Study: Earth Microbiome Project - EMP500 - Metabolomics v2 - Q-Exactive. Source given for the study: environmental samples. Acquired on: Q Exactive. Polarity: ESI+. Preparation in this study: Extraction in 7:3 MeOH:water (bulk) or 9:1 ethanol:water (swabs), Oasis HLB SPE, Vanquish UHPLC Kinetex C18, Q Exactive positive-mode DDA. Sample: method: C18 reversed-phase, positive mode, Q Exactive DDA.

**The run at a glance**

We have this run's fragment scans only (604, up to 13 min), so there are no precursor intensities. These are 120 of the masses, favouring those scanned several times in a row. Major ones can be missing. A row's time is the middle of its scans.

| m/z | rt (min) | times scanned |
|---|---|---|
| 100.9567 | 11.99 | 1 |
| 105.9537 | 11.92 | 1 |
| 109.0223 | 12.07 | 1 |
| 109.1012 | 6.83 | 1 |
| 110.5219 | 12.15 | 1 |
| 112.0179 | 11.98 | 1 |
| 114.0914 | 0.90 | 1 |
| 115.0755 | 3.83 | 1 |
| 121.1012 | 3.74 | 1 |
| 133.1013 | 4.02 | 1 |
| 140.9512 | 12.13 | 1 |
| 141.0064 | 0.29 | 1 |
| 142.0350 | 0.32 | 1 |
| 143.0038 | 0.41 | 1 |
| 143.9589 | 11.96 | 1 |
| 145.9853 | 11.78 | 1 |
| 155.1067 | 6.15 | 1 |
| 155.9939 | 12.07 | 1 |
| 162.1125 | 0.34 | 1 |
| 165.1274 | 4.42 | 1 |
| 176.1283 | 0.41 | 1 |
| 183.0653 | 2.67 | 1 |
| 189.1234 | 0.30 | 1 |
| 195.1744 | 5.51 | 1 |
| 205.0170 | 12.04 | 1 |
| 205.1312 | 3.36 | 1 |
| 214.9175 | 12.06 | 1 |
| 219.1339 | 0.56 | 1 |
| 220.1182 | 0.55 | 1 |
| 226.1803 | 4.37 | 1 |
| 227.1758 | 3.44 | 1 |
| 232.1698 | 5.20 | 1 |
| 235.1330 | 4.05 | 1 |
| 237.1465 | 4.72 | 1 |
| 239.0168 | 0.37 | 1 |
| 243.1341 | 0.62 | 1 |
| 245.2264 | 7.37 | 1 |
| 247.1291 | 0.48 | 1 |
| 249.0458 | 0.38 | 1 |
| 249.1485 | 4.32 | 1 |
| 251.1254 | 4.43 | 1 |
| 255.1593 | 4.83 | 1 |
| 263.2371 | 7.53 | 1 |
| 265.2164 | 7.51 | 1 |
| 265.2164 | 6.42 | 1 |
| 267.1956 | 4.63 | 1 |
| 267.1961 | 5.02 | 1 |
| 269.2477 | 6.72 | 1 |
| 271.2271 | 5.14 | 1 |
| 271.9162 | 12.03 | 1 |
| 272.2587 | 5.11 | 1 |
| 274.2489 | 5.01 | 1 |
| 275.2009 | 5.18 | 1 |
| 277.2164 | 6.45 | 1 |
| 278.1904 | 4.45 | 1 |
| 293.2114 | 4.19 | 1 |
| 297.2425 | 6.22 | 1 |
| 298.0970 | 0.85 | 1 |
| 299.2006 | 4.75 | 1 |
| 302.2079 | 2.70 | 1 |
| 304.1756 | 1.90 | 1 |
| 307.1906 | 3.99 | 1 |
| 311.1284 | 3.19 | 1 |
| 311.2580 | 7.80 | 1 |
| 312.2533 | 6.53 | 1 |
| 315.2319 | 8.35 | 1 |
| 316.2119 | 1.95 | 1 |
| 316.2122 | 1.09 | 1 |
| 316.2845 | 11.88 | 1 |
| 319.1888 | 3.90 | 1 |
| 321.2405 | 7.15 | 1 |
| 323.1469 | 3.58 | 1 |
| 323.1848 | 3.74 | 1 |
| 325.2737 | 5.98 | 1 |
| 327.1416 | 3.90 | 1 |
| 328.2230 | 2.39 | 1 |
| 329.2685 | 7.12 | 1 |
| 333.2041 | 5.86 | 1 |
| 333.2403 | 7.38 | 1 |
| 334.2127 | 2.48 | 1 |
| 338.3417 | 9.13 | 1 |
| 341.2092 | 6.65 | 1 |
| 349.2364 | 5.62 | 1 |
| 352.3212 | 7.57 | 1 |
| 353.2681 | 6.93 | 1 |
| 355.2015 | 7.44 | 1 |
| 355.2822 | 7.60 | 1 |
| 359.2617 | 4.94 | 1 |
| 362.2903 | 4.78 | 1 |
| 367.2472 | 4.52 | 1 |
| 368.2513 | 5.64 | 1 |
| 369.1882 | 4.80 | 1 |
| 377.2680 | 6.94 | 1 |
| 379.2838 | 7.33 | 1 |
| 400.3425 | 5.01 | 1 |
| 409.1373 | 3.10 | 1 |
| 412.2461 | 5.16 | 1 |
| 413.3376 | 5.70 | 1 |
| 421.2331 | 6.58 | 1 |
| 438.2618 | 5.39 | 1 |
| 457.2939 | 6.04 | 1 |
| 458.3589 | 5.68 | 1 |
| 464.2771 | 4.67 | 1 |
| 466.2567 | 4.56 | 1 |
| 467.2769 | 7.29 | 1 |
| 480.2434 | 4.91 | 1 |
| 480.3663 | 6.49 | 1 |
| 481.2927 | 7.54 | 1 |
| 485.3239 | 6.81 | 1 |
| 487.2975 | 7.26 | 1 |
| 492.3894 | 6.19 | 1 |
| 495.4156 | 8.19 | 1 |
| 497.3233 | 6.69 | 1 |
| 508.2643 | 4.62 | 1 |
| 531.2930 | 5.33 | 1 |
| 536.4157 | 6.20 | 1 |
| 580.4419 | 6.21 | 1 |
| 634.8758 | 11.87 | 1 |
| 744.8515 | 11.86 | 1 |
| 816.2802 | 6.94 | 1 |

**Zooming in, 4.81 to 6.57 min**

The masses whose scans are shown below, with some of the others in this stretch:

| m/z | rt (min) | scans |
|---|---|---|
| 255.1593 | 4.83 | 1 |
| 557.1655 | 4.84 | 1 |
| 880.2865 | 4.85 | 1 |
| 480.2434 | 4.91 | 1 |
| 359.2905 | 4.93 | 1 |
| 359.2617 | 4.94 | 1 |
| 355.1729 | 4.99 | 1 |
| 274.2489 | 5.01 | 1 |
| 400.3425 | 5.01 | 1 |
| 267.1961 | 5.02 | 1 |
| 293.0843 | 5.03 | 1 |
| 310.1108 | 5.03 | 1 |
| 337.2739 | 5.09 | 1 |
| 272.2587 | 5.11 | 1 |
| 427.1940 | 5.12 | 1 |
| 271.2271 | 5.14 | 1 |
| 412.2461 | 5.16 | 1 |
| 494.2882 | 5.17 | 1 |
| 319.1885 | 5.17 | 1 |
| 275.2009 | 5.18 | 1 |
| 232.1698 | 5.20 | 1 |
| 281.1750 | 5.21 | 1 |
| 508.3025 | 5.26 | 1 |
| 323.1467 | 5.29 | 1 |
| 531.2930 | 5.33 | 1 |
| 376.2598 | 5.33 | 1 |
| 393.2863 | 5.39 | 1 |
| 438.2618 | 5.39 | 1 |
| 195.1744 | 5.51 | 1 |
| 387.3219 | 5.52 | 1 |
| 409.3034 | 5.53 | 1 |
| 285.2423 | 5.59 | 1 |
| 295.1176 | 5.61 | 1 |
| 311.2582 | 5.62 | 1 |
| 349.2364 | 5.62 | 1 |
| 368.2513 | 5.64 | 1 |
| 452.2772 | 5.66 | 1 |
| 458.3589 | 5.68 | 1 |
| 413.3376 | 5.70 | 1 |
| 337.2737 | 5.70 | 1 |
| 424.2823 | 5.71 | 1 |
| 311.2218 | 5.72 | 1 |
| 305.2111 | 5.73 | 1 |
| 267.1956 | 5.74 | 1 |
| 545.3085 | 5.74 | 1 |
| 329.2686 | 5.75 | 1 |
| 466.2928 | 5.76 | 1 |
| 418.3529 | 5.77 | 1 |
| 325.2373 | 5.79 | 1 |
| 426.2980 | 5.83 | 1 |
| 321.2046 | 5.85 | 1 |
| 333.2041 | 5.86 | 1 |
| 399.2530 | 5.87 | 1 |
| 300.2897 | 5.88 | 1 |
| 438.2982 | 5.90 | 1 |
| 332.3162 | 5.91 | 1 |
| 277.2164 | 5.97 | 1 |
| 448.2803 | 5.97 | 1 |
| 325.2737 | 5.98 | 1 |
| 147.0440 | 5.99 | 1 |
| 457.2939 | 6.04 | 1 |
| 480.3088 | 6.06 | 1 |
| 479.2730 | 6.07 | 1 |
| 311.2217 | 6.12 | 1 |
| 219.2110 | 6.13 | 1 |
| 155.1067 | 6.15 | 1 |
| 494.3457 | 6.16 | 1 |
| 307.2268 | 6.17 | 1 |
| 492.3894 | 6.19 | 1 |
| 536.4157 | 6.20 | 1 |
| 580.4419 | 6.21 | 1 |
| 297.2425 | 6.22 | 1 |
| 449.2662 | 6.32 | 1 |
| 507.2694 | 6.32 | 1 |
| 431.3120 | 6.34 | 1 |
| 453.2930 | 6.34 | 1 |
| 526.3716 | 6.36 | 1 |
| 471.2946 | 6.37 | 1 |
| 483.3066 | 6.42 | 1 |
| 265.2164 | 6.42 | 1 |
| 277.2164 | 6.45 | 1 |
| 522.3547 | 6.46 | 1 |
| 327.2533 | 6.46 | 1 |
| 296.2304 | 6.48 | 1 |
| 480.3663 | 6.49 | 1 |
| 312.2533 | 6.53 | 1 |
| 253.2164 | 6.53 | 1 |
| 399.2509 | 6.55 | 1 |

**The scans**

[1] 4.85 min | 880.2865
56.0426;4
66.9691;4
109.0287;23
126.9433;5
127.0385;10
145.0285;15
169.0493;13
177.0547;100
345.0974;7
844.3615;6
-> Tentatively COc1cc(C=CC(=O)OCC2OC(COC(C)=O)(OC3OC(COC(C)=O)C(O)C(OC(C)=O)C3OC(C)=O)C(OC(=O)C=Cc3ccc(O)c(OC)c3)C2O)ccc1O or a related isomer (C40H46O21, [M+NH4]+). Estimated probability 0.53. Class: Carboxylic acids and derivatives.
Annotated peaks: 109.0287: C6H5O2+; 127.0385: C6H7O3+; 145.0285: C9H5O2+; 169.0493: C8H9O4+; 177.0547: C10H9O3+; 345.0974: C18H17O7+

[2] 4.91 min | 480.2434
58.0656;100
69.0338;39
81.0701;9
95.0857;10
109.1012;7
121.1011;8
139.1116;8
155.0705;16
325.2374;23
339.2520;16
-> Ion formula C21H38NO11+; adduct and structure open. This scan alone may not settle the call. Estimated probability 0.96.
Annotated peaks: 69.0338: C4H5O+; 81.0701: C6H9+; 95.0857: C7H11+; 109.1012: C8H13+; 121.1011: C9H13+; 139.1116: C9H15O+; 155.0705: C8H11O3+; 325.2374: C19H33O4+

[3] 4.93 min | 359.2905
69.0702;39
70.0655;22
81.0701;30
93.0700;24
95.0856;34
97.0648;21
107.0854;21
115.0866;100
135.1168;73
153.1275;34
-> Tentatively 3-hydroxytetradecanoyl ornithine, CCCCCCCCCCCC(O)CC(=O)NC(CCCN)C(=O)O or a related isomer (C19H38N2O4, [M+H]+). Estimated probability 0.68.
Annotated peaks: 69.0702: C5H9+; 70.0655: C4H8N+; 81.0701: C6H9+; 93.0700: C7H9+; 95.0856: C7H11+; 97.0648: C6H9O+; 107.0854: C8H11+; 115.0866: C5H11N2O+; 135.1168: C10H15+; 153.1275: C10H17O+
Candidates for C19H38N2O4 [M+H]+, with the chance of each: 3-hydroxytetradecanoyl ornithine, CCCCCCCCCCCC(O)CC(=O)NC(CCCN)C(=O)O 0.29; not listed 0.71

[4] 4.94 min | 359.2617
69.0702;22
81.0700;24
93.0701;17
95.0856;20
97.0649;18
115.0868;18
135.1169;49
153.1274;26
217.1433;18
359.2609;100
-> Small ions: 153.1274 C10H17O+, 135.1169 C10H15+, 115.0868 C5H11N2O+, 97.0649 C6H9O+, 95.0856 C7H11+, 93.0701 C7H9+, 81.0700 C6H9+, 69.0702 C5H9+. No formula scored well. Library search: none.

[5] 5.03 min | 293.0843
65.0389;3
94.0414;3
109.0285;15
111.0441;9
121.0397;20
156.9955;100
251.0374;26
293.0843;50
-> 4-((4-Isopropoxyphenyl)sulfonyl)phenol, CC(C)Oc1ccc(S(=O)(=O)c2ccc(O)cc2)cc1; C15H16O4S, [M+H]+. No standard was run. Estimated probability 0.91. Class: Benzene and substituted derivatives.
Annotated peaks: 109.0285: C6H5O2+; 111.0441: C6H7O2+; 156.9955: C6H5O3S+ (piece *S(=O)(=O)c1ccc(O)cc1); 251.0374: C12H11O4S+ (C3H6 lost); 293.0843: C15H17O4S+ (precursor)
Candidates for C15H16O4S [M+H]+, with the chance of each: 4-((4-Isopropoxyphenyl)sulfonyl)phenol, CC(C)Oc1ccc(S(=O)(=O)c2ccc(O)cc2)cc1 0.91; not listed 0.09

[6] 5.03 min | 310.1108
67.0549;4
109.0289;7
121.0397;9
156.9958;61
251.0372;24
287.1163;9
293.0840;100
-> Appears at about the same time as scan 5, and together they fit one molecule, C15H16O4S, as [M+H]+ there and [M+NH4]+ here. [M+NH4]+ of C15H16O4S; best candidate, uncertain: 4-((4-Isopropoxyphenyl)sulfonyl)phenol, CC(C)Oc1ccc(S(=O)(=O)c2ccc(O)cc2)cc1. Estimated probability 0.60. Class: Benzene and substituted derivatives.
Annotated peaks: 67.0549: C5H7+; 109.0289: C6H5O2+; 156.9958: C6H5O3S+; 251.0372: C12H11O4S+ (C3H9N lost); 293.0840: C15H17O4S+ (NH3 lost)
Candidates for C15H16O4S [M+NH4]+, with the chance of each: 4-((4-Isopropoxyphenyl)sulfonyl)phenol, CC(C)Oc1ccc(S(=O)(=O)c2ccc(O)cc2)cc1 0.60; not listed 0.40

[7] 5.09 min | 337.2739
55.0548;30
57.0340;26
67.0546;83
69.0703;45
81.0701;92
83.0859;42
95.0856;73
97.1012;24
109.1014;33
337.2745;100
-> A weak lead: MG 18:2, C21H38O4, [M+H-H2O]+. Estimated probability 0.70.
Annotated peaks: 55.0548: C4H7+; 57.0340: C3H5O+; 67.0546: C5H7+; 69.0703: C5H9+; 81.0701: C6H9+; 83.0859: C6H11+; 95.0856: C7H11+; 97.1012: C7H13+; 109.1014: C8H13+; 337.2745: C21H37O3+ (precursor)

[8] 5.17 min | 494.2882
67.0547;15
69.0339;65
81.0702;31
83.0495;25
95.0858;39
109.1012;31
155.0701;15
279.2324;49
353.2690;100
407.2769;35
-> Mass differences fit C2H8NO4P to 353.2690. Small ions: 155.0701 C8H11O3+, 109.1012 C8H13+, 95.0858 C7H11+, 83.0495 C5H7O+, 81.0702 C6H9+, 69.0339 C4H5O+, 67.0547 C5H7+. No formula scored well. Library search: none. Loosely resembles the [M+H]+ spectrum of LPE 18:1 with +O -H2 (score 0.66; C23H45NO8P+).

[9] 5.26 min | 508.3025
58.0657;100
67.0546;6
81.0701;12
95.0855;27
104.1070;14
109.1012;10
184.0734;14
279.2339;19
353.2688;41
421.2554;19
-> C24H47NO8P+; most likely C24H46NO8P as [M+H]+. No structure assigned. This scan alone may not settle the call. Estimated probability 0.76.
Annotated peaks: 58.0657: C3H8N+; 67.0546: C5H7+; 81.0701: C6H9+; 95.0855: C7H11+; 104.1070: C5H14NO+; 109.1012: C8H13+; 184.0734: C5H15NO4P+; 353.2688: C21H37O4+

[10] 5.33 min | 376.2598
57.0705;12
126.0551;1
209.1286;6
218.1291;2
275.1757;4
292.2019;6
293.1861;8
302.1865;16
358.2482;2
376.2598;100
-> [M+H]+ of C21H33N3O3, probably CC(C)(C)C(=O)Nc1cc(NC(=O)C(C)(C)C)cc(NC(=O)C(C)(C)C)c1. Estimated probability 0.75. Class: Benzene and substituted derivatives.
Annotated peaks: 57.0705: C4H9+ (piece *C(C)(C)C); 126.0551: C6H8NO2+; 209.1286: C11H17N2O2+; 218.1291: C12H16N3O+; 275.1757: C16H23N2O2+ (piece *c1cc(NC(=O)C(C)(C)C)cc(NC(=O)C(C)(C)C)c1); 292.2019: C16H26N3O2+ (piece *Nc1cc(NC(=O)C(C)(C)C)cc(NC(=O)C(C)(C)C)c1); 293.1861: C16H25N2O3+ (C5H9N lost); 302.1865: C17H24N3O2+ (C4H10O lost); 358.2482: C21H32N3O2+ (H2O lost); 376.2598: C21H34N3O3+ (precursor)
Candidates for C21H33N3O3 [M+H]+, with the chance of each: CC(C)(C)C(=O)Nc1cc(NC(=O)C(C)(C)C)cc(NC(=O)C(C)(C)C)c1 0.75; not listed 0.25

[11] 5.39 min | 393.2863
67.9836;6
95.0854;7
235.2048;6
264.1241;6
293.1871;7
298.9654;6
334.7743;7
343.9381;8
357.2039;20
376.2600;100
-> Comes out with scan 10, and the two masses fit one molecule, C21H33N3O3, as [M+H]+ there and [M+NH4]+ here. So this ion is probably C21H37N4O3+.
Annotated peaks: 95.0854: C7H11+; 376.2600: C21H34N3O3+ (NH3 lost)

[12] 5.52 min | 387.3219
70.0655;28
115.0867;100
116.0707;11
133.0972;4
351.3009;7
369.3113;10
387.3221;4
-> Tentative: 3-hydroxyhexadecanoyl ornithine (C21H42N2O4, [M+H]+), CCCCCCCCCCCCCC(O)CC(=O)NC(CCCN)C(=O)O, or a close isomer. Ambiguous: (3-hydroxypentadecanoyl)lysine fits too.
Annotated peaks: 70.0655: C4H8N+; 115.0867: C5H11N2O+; 116.0707: C5H10NO2+; 133.0972: C5H13N2O2+; 351.3009: C21H39N2O2+ (2 H2O lost); 369.3113: C21H41N2O3+ (H2O lost); 387.3221: C21H43N2O4+ (precursor)

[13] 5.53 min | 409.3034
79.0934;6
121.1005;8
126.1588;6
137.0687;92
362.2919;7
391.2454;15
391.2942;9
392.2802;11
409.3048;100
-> Comes out with scan 12, and the two masses fit one molecule, C21H42N2O4, as [M+H]+ there and [M+Na]+ here. That would make the ion C21H42N2NaO4+.
Annotated peaks: 121.1005: C9H13+; 137.0687: C5H10N2NaO+; 391.2942: C21H40N2NaO3+ (H2O lost); 409.3048: C21H42N2NaO4+ (precursor)

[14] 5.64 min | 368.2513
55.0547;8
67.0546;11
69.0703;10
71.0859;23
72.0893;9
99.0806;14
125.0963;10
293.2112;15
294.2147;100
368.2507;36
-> Ion formula probably C21H35O5+. The selected precursor is its M+1 isotope peak.

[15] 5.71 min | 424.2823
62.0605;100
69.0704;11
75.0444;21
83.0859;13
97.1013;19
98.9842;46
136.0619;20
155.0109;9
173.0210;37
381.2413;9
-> A weak lead: LPE O-15:1, C20H42NO6P, [M+H]+. Estimated probability 0.64.
Annotated peaks: 62.0605: C2H8NO+; 69.0704: C5H9+; 75.0444: C3H7O2+; 83.0859: C6H11+; 97.1013: C7H13+; 98.9842: H4O4P+; 155.0109: C3H8O5P+; 173.0210: C3H10O6P+; 381.2413: C18H38O6P+ (C2H5N lost)

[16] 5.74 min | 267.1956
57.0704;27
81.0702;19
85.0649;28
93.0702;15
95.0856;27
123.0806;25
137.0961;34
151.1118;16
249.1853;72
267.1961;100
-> Level 3: related to FA 18:3;O, with -C2H4 (-28.0313 Da). Ion C16H27O3+, neutral C16H26O3. Most simply C2H4 fewer (chain two carbons shorter), position undetermined. The scaffold is a hypothesis.
Annotated peaks: 57.0704: C4H9+; 81.0702: C6H9+; 85.0649: C5H9O+; 93.0702: C7H9+; 95.0856: C7H11+; 123.0806: C8H11O+; 137.0961: C9H13O+; 151.1118: C10H15O+; 249.1853: C16H25O2+ (H2O lost); 267.1961: C16H27O3+ (precursor)

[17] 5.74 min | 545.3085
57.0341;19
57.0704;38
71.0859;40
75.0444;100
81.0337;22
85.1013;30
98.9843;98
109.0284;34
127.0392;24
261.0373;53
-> A weak lead: LPI O-15:0, C24H49O11P, [M+H]+. Estimated probability 0.80.
Annotated peaks: 57.0341: C3H5O+; 57.0704: C4H9+; 71.0859: C5H11+; 75.0444: C3H7O2+; 81.0337: C5H5O+; 85.1013: C6H13+; 98.9843: H4O4P+; 109.0284: C6H5O2+; 127.0392: C6H7O3+; 261.0373: C6H14O9P+

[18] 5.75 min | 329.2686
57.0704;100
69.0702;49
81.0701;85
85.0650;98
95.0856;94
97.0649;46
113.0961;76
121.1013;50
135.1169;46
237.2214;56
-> C19H37O4+; most likely C19H36O4 as [M+H]+. No structure assigned. Estimated probability 0.96. Class: Glycerolipids.
Annotated peaks: 57.0704: C4H9+; 69.0702: C5H9+; 81.0701: C6H9+; 85.0650: C5H9O+; 95.0856: C7H11+; 97.0649: C6H9O+; 113.0961: C7H13O+; 121.1013: C9H13+; 135.1169: C10H15+; 237.2214: C16H29O+ (C3H8O3 lost)

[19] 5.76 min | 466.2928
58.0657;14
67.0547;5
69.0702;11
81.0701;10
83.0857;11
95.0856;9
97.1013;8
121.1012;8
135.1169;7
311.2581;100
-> Lipid LPE 17:1 (C22H44NO7P, [M+H]+); chains and positions are not fixed. Estimated probability 0.94.
Annotated peaks: 58.0657: C3H8N+; 67.0547: C5H7+; 69.0702: C5H9+; 81.0701: C6H9+; 83.0857: C6H11+; 95.0856: C7H11+; 97.1013: C7H13+; 121.1012: C9H13+; 135.1169: C10H15+; 311.2581: C19H35O3+

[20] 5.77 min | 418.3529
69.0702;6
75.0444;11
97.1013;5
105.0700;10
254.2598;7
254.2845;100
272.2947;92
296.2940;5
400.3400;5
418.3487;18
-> Ion formula C23H48NO5+; adduct and structure open. Estimated probability 0.91.
Annotated peaks: 69.0702: C5H9+; 75.0444: C3H7O2+; 97.1013: C7H13+; 105.0700: C8H9+; 254.2845: C17H36N+; 272.2947: C17H38NO+; 296.2940: C19H38NO+; 418.3487: C23H48NO5+ (precursor)

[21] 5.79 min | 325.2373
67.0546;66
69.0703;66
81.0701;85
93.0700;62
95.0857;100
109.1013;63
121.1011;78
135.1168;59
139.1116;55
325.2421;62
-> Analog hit: MG 16:1 | [M+H-H2O]+ | delta +13.9793 | +O -H2. Ion formula C19H33O4+. Likely change: CH2 oxidized to a carbonyl. The link is tentative.
Annotated peaks: 67.0546: C5H7+; 69.0703: C5H9+; 81.0701: C6H9+; 93.0700: C7H9+; 95.0857: C7H11+; 109.1013: C8H13+; 121.1011: C9H13+; 135.1168: C10H15+; 139.1116: C9H15O+

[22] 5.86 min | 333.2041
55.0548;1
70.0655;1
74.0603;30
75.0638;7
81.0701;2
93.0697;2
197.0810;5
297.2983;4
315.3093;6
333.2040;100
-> Small ions: 93.0697 C7H9+, 81.0701 C6H9+, 74.0603 C3H8NO+, 70.0655 C4H8N+. No formula scored well. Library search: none.

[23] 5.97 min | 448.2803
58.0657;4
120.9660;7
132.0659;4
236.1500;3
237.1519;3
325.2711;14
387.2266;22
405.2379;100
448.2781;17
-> Probably LPE O-15:0, C20H44NO6P, as [M+Na]+. Estimated probability 0.85.
Annotated peaks: 58.0657: C3H8N+; 325.2711: C18H38NaO3+; 387.2266: C18H37NaO5P+ (C2H7NO lost); 405.2379: C18H39NaO6P+ (C2H5N lost); 448.2781: C20H44NNaO6P+ (precursor)

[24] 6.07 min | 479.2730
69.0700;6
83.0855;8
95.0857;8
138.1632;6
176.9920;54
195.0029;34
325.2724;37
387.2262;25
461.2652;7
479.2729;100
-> Ion formula probably C21H45NaO8P+. This ion alone may not settle the call. Estimated probability 0.53.
Annotated peaks: 69.0700: C5H9+; 83.0855: C6H11+; 95.0857: C7H11+; 176.9920: C3H7NaO5P+; 195.0029: C3H9NaO6P+; 325.2724: C18H38NaO3+; 387.2262: C18H37NaO5P+ (C3H8O3 lost); 461.2652: C21H43NaO7P+ (H2O lost); 479.2729: C21H45NaO8P+ (precursor)

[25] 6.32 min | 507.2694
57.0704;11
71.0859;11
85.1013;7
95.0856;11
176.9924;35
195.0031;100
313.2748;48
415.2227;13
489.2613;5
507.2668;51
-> Lipid LPG 16:0 (C22H45O9P, [M+Na]+); chains and positions are not fixed. Estimated probability 0.91.
Annotated peaks: 57.0704: C4H9+; 71.0859: C5H11+; 85.1013: C6H13+; 95.0856: C7H11+; 176.9924: C3H7NaO5P+; 195.0031: C3H9NaO6P+; 313.2748: C19H37O3+; 415.2227: C19H37NaO6P+ (C3H8O3 lost); 507.2668: C22H45NaO9P+ (precursor)

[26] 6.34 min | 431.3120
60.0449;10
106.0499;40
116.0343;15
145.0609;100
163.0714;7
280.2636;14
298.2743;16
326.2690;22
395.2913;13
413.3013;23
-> C22H43N2O6+; most likely C22H42N2O6 as [M+H]+. No structure assigned. Estimated probability 1.00. Class: Carboxylic acids and derivatives.
Annotated peaks: 60.0449: C2H6NO+; 106.0499: C3H8NO3+; 116.0343: C4H6NO3+; 145.0609: C5H9N2O3+; 163.0714: C5H11N2O4+; 280.2636: C18H34NO+; 298.2743: C18H36NO2+; 326.2690: C19H36NO3+; 395.2913: C22H39N2O4+ (2 H2O lost); 413.3013: C22H41N2O5+ (H2O lost)

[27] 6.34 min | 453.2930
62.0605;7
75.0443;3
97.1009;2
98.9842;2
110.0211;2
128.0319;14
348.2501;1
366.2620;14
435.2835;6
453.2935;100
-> Comes out with scan 26, and the two masses fit one molecule, C22H42N2O6, as [M+H]+ there and [M+Na]+ here. So this ion is probably C22H42N2NaO6+.
Annotated peaks: 62.0605: C2H8NO+; 75.0443: C3H7O2+; 97.1009: C7H13+; 110.0211: C3H5NNaO2+; 128.0319: C3H7NNaO3+; 348.2501: C19H35NNaO3+; 366.2620: C19H37NNaO4+ (C3H5NO2 lost); 435.2835: C22H40N2NaO5+ (H2O lost); 453.2935: C22H42N2NaO6+ (precursor)
Candidates for C22H42N2O6 [M+Na]+, with the chance of each: N-3-hydroxy-13-methyl-hexadecanoyl glycyl-serine, CC(C)CCCCCCCCCCCC(O)CC(=O)NCC(=O)NC(CO)C(=O)O 0.44; CCCCCCCCCCCCCCC(O)CC(=O)NCC(=O)NC(CO)C(=O)O (in silico) 0.05; not listed 0.51

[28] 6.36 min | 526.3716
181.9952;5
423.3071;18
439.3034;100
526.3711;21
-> Formula candidates: C33H52NO2S+, score 0.68; C27H53NNaO7+, score 0.17. Under C33H52NO2S+: assigned product ions: 439.3034 C29H43OS+, 423.3071 C29H43S+. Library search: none.

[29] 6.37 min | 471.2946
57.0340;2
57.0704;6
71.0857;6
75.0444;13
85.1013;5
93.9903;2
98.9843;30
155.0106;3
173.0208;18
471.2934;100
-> C24H40N4NaO4+; most likely C24H40N4O4 as [M+Na]+. No structure assigned. This ion alone may not settle the call. Estimated probability 0.78.
Annotated peaks: 57.0340: C3H5O+; 57.0704: C4H9+; 71.0857: C5H11+; 75.0444: C3H7O2+; 85.1013: C6H13+; 93.9903: C2HNNaO2+; 173.0208: C8H6NaO3+; 471.2934: C24H40N4NaO4+ (precursor)

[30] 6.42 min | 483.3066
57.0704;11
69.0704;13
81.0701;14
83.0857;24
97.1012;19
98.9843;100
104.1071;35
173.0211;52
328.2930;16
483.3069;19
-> Small ions: 104.1071 C5H14NO+, 97.1012 C7H13+, 83.0857 C6H11+, 81.0701 C6H9+, 69.0704 C5H9+. Possible markers: 104.1071 (choline). No formula scored well. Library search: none.

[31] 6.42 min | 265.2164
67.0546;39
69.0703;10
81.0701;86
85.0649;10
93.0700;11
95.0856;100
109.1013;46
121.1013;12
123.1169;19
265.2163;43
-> Ion formula C17H29O2+; adduct and structure open. Estimated probability 1.00.
Annotated peaks: 67.0546: C5H7+; 69.0703: C5H9+; 81.0701: C6H9+; 85.0649: C5H9O+; 93.0700: C7H9+; 95.0856: C7H11+; 109.1013: C8H13+; 121.1013: C9H13+; 123.1169: C9H15+; 265.2163: C17H29O2+ (precursor)

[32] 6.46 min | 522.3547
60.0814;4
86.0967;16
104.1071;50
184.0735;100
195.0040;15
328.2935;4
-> Lipid: LPC 18:1 (C26H52NO7P, [M+H]+). The chain is known only by its carbons and double bonds.
Annotated peaks: 60.0814: C3H10N+; 86.0967: C5H12N+; 104.1071: C5H14NO+; 184.0735: C5H15NO4P+

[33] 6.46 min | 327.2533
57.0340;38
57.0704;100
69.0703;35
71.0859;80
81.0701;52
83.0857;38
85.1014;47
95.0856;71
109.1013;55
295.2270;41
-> Ion formula probably C19H35O4+.
Annotated peaks: 57.0340: C3H5O+; 57.0704: C4H9+; 69.0703: C5H9+; 71.0859: C5H11+; 81.0701: C6H9+; 83.0857: C6H11+; 85.1014: C6H13+; 95.0856: C7H11+; 109.1013: C8H13+; 295.2270: C18H31O3+ (CH4O lost)

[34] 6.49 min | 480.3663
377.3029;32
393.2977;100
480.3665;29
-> Ion formula C26H51NNaO5+; adduct and structure open. This ion alone may not settle the call. Estimated probability 0.94.
Annotated peaks: 377.3029: C22H42NaO3+; 393.2977: C22H42NaO4+ (C4H9NO lost); 480.3665: C26H51NNaO5+ (precursor)

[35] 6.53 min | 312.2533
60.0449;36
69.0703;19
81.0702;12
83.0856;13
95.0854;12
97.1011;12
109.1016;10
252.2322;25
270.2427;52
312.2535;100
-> Ion formula C18H34NO3+; adduct and structure open. Estimated probability 0.99.
Annotated peaks: 60.0449: C2H6NO+; 69.0703: C5H9+; 81.0702: C6H9+; 83.0856: C6H11+; 95.0854: C7H11+; 97.1011: C7H13+; 109.1016: C8H13+; 252.2322: C16H30NO+ (C2H4O2 lost); 270.2427: C16H32NO2+ (C2H2O lost); 312.2535: C18H34NO3+ (precursor)

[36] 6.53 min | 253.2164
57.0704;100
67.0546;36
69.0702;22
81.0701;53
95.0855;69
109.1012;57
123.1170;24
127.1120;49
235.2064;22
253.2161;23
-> Ion formula C16H29O2+; adduct and structure open. Estimated probability 1.00. Class: Fatty Acyls.
Annotated peaks: 57.0704: C4H9+; 67.0546: C5H7+; 69.0702: C5H9+; 81.0701: C6H9+; 95.0855: C7H11+; 109.1012: C8H13+; 123.1170: C9H15+; 127.1120: C8H15O+; 235.2064: C16H27O+ (H2O lost); 253.2161: C16H29O2+ (precursor)

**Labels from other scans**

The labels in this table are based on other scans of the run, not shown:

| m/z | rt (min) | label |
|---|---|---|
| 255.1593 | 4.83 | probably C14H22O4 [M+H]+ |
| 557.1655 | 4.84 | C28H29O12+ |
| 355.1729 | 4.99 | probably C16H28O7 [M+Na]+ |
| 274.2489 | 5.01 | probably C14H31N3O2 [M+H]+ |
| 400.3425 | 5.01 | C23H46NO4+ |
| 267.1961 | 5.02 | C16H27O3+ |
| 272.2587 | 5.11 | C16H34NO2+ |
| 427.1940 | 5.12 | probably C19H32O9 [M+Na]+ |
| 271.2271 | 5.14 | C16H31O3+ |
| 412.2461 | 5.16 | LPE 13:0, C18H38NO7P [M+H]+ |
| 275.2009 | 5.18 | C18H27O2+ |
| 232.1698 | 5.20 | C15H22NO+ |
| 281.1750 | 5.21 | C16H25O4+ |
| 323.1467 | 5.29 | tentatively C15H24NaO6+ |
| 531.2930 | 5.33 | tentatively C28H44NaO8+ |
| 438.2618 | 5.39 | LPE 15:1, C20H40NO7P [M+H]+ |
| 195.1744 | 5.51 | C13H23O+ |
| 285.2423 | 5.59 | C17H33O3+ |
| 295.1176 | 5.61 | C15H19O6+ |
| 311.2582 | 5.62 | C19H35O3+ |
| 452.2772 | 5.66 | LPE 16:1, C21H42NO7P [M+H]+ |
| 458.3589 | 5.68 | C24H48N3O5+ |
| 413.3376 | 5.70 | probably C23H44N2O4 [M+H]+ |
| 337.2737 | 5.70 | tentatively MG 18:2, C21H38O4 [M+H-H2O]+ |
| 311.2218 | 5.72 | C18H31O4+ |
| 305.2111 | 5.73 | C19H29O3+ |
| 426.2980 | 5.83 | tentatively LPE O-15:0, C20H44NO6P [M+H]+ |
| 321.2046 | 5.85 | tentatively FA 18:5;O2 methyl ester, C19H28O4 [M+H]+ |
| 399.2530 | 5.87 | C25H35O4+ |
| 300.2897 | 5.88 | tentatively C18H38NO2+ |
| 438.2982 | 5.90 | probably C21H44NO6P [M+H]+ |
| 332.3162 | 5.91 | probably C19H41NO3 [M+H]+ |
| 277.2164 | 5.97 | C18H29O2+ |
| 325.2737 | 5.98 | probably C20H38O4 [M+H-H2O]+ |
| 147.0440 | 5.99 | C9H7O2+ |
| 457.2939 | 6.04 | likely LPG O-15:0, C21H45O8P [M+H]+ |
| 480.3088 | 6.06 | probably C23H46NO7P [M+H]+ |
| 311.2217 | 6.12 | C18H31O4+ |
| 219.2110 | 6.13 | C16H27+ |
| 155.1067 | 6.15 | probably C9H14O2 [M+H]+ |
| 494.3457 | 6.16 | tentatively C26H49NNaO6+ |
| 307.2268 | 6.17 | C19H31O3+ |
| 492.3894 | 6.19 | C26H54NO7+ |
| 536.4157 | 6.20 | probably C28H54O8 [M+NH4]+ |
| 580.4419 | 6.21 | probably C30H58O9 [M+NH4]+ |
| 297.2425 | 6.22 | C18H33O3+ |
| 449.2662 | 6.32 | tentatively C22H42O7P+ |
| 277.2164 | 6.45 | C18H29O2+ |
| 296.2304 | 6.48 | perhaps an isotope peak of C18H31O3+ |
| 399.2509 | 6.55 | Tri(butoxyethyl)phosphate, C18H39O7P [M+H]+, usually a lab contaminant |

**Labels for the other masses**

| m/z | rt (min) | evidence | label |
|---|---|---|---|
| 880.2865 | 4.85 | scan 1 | tentatively COc1cc(C=CC(=O)OCC2OC(COC(C)=O)(OC3OC(COC(C)=O)C(O)C(OC(C)=O)C3OC(C)=O)C(OC(=O)C=Cc3ccc(O)c(OC)c3)C2O)ccc1O or an isomer, C40H46O21 [M+NH4]+ |
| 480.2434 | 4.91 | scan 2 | probably C21H38NO11+ |
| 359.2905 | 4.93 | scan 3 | tentatively 3-hydroxytetradecanoyl ornithine or an isomer, C19H38N2O4 [M+H]+ |
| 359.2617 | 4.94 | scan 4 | unlabelled |
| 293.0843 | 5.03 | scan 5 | 4-((4-Isopropoxyphenyl)sulfonyl)phenol, C15H16O4S [M+H]+, usually a lab contaminant |
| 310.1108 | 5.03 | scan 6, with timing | probably [M+NH4]+ of the molecule that gives 293.0843 (4-((4-Isopropoxyphenyl)sulfonyl)phenol), usually a lab contaminant |
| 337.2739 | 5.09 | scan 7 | tentatively MG 18:2, C21H38O4 [M+H-H2O]+ |
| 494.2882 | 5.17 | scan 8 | unlabelled |
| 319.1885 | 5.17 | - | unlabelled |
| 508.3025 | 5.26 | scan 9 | probably C24H46NO8P [M+H]+ |
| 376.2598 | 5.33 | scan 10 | likely CC(C)(C)C(=O)Nc1cc(NC(=O)C(C)(C)C)cc(NC(=O)C(C)(C)C)c1, C21H33N3O3 [M+H]+, usually a lab contaminant |
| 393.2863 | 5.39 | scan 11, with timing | probably [M+NH4]+ of the molecule that gives 376.2598 (C21H33N3O3), usually a lab contaminant |
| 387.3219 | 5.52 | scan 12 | tentatively 3-hydroxyhexadecanoyl ornithine or an isomer, C21H42N2O4 [M+H]+ |
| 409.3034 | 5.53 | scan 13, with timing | probably [M+Na]+ of the molecule that gives 387.3219 (tentatively 3-hydroxyhexadecanoyl ornithine or an isomer) |
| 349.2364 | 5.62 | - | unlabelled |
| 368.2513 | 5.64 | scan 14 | perhaps an isotope peak of C21H35O5+ |
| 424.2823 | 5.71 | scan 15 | tentatively LPE O-15:1, C20H42NO6P [M+H]+ |
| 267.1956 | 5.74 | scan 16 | C16H27O3+ |
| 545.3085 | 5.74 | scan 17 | tentatively LPI O-15:0, C24H49O11P [M+H]+ |
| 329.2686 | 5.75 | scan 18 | probably C19H36O4 [M+H]+ |
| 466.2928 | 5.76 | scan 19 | LPE 17:1, C22H44NO7P [M+H]+, often an added standard |
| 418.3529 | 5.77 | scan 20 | C23H48NO5+ |
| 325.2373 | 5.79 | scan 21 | C19H33O4+ |
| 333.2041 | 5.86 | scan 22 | unlabelled |
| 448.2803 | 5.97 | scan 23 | likely LPE O-15:0, C20H44NO6P [M+Na]+ |
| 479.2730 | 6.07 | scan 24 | tentatively C21H45NaO8P+ |
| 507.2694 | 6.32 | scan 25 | LPG 16:0, C22H45O9P [M+Na]+ |
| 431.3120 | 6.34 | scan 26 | probably C22H42N2O6 [M+H]+ |
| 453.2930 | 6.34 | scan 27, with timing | probably [M+Na]+ of the molecule that gives 431.3120 (C22H42N2O6) |
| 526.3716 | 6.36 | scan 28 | unlabelled |
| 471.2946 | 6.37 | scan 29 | probably C24H40N4O4 [M+Na]+ |
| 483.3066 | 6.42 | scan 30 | unlabelled |
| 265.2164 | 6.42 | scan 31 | C17H29O2+ |
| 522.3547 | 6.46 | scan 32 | LPC 18:1, C26H52NO7P [M+H]+ |
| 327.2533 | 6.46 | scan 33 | tentatively C19H35O4+ |
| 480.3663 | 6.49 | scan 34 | probably C26H51NNaO5+ |
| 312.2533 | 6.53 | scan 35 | C18H34NO3+ |
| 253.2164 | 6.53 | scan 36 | C16H29O2+ |

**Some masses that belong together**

- At 5.03 min, 2 masses probably come from one molecule, 4-((4-Isopropoxyphenyl)sulfonyl)phenol (C15H16O4S), usually a lab contaminant: 293.0843 [M+H]+ and 310.1108 [M+NH4]+.
- At 5.33 min, 2 masses probably come from one molecule, likely CC(C)(C)C(=O)Nc1cc(NC(=O)C(C)(C)C)cc(NC(=O)C(C)(C)C)c1 (C21H33N3O3), usually a lab contaminant: 376.2598 [M+H]+ and 393.2863 [M+NH4]+.
- At 5.52 min, 2 masses probably come from one molecule, tentatively 3-hydroxyhexadecanoyl ornithine or an isomer (C21H42N2O4): 387.3219 [M+H]+ and 409.3034 [M+Na]+.
- At 6.34 min, 2 masses probably come from one molecule, C22H42N2O6: 431.3120 [M+H]+ and 453.2930 [M+Na]+.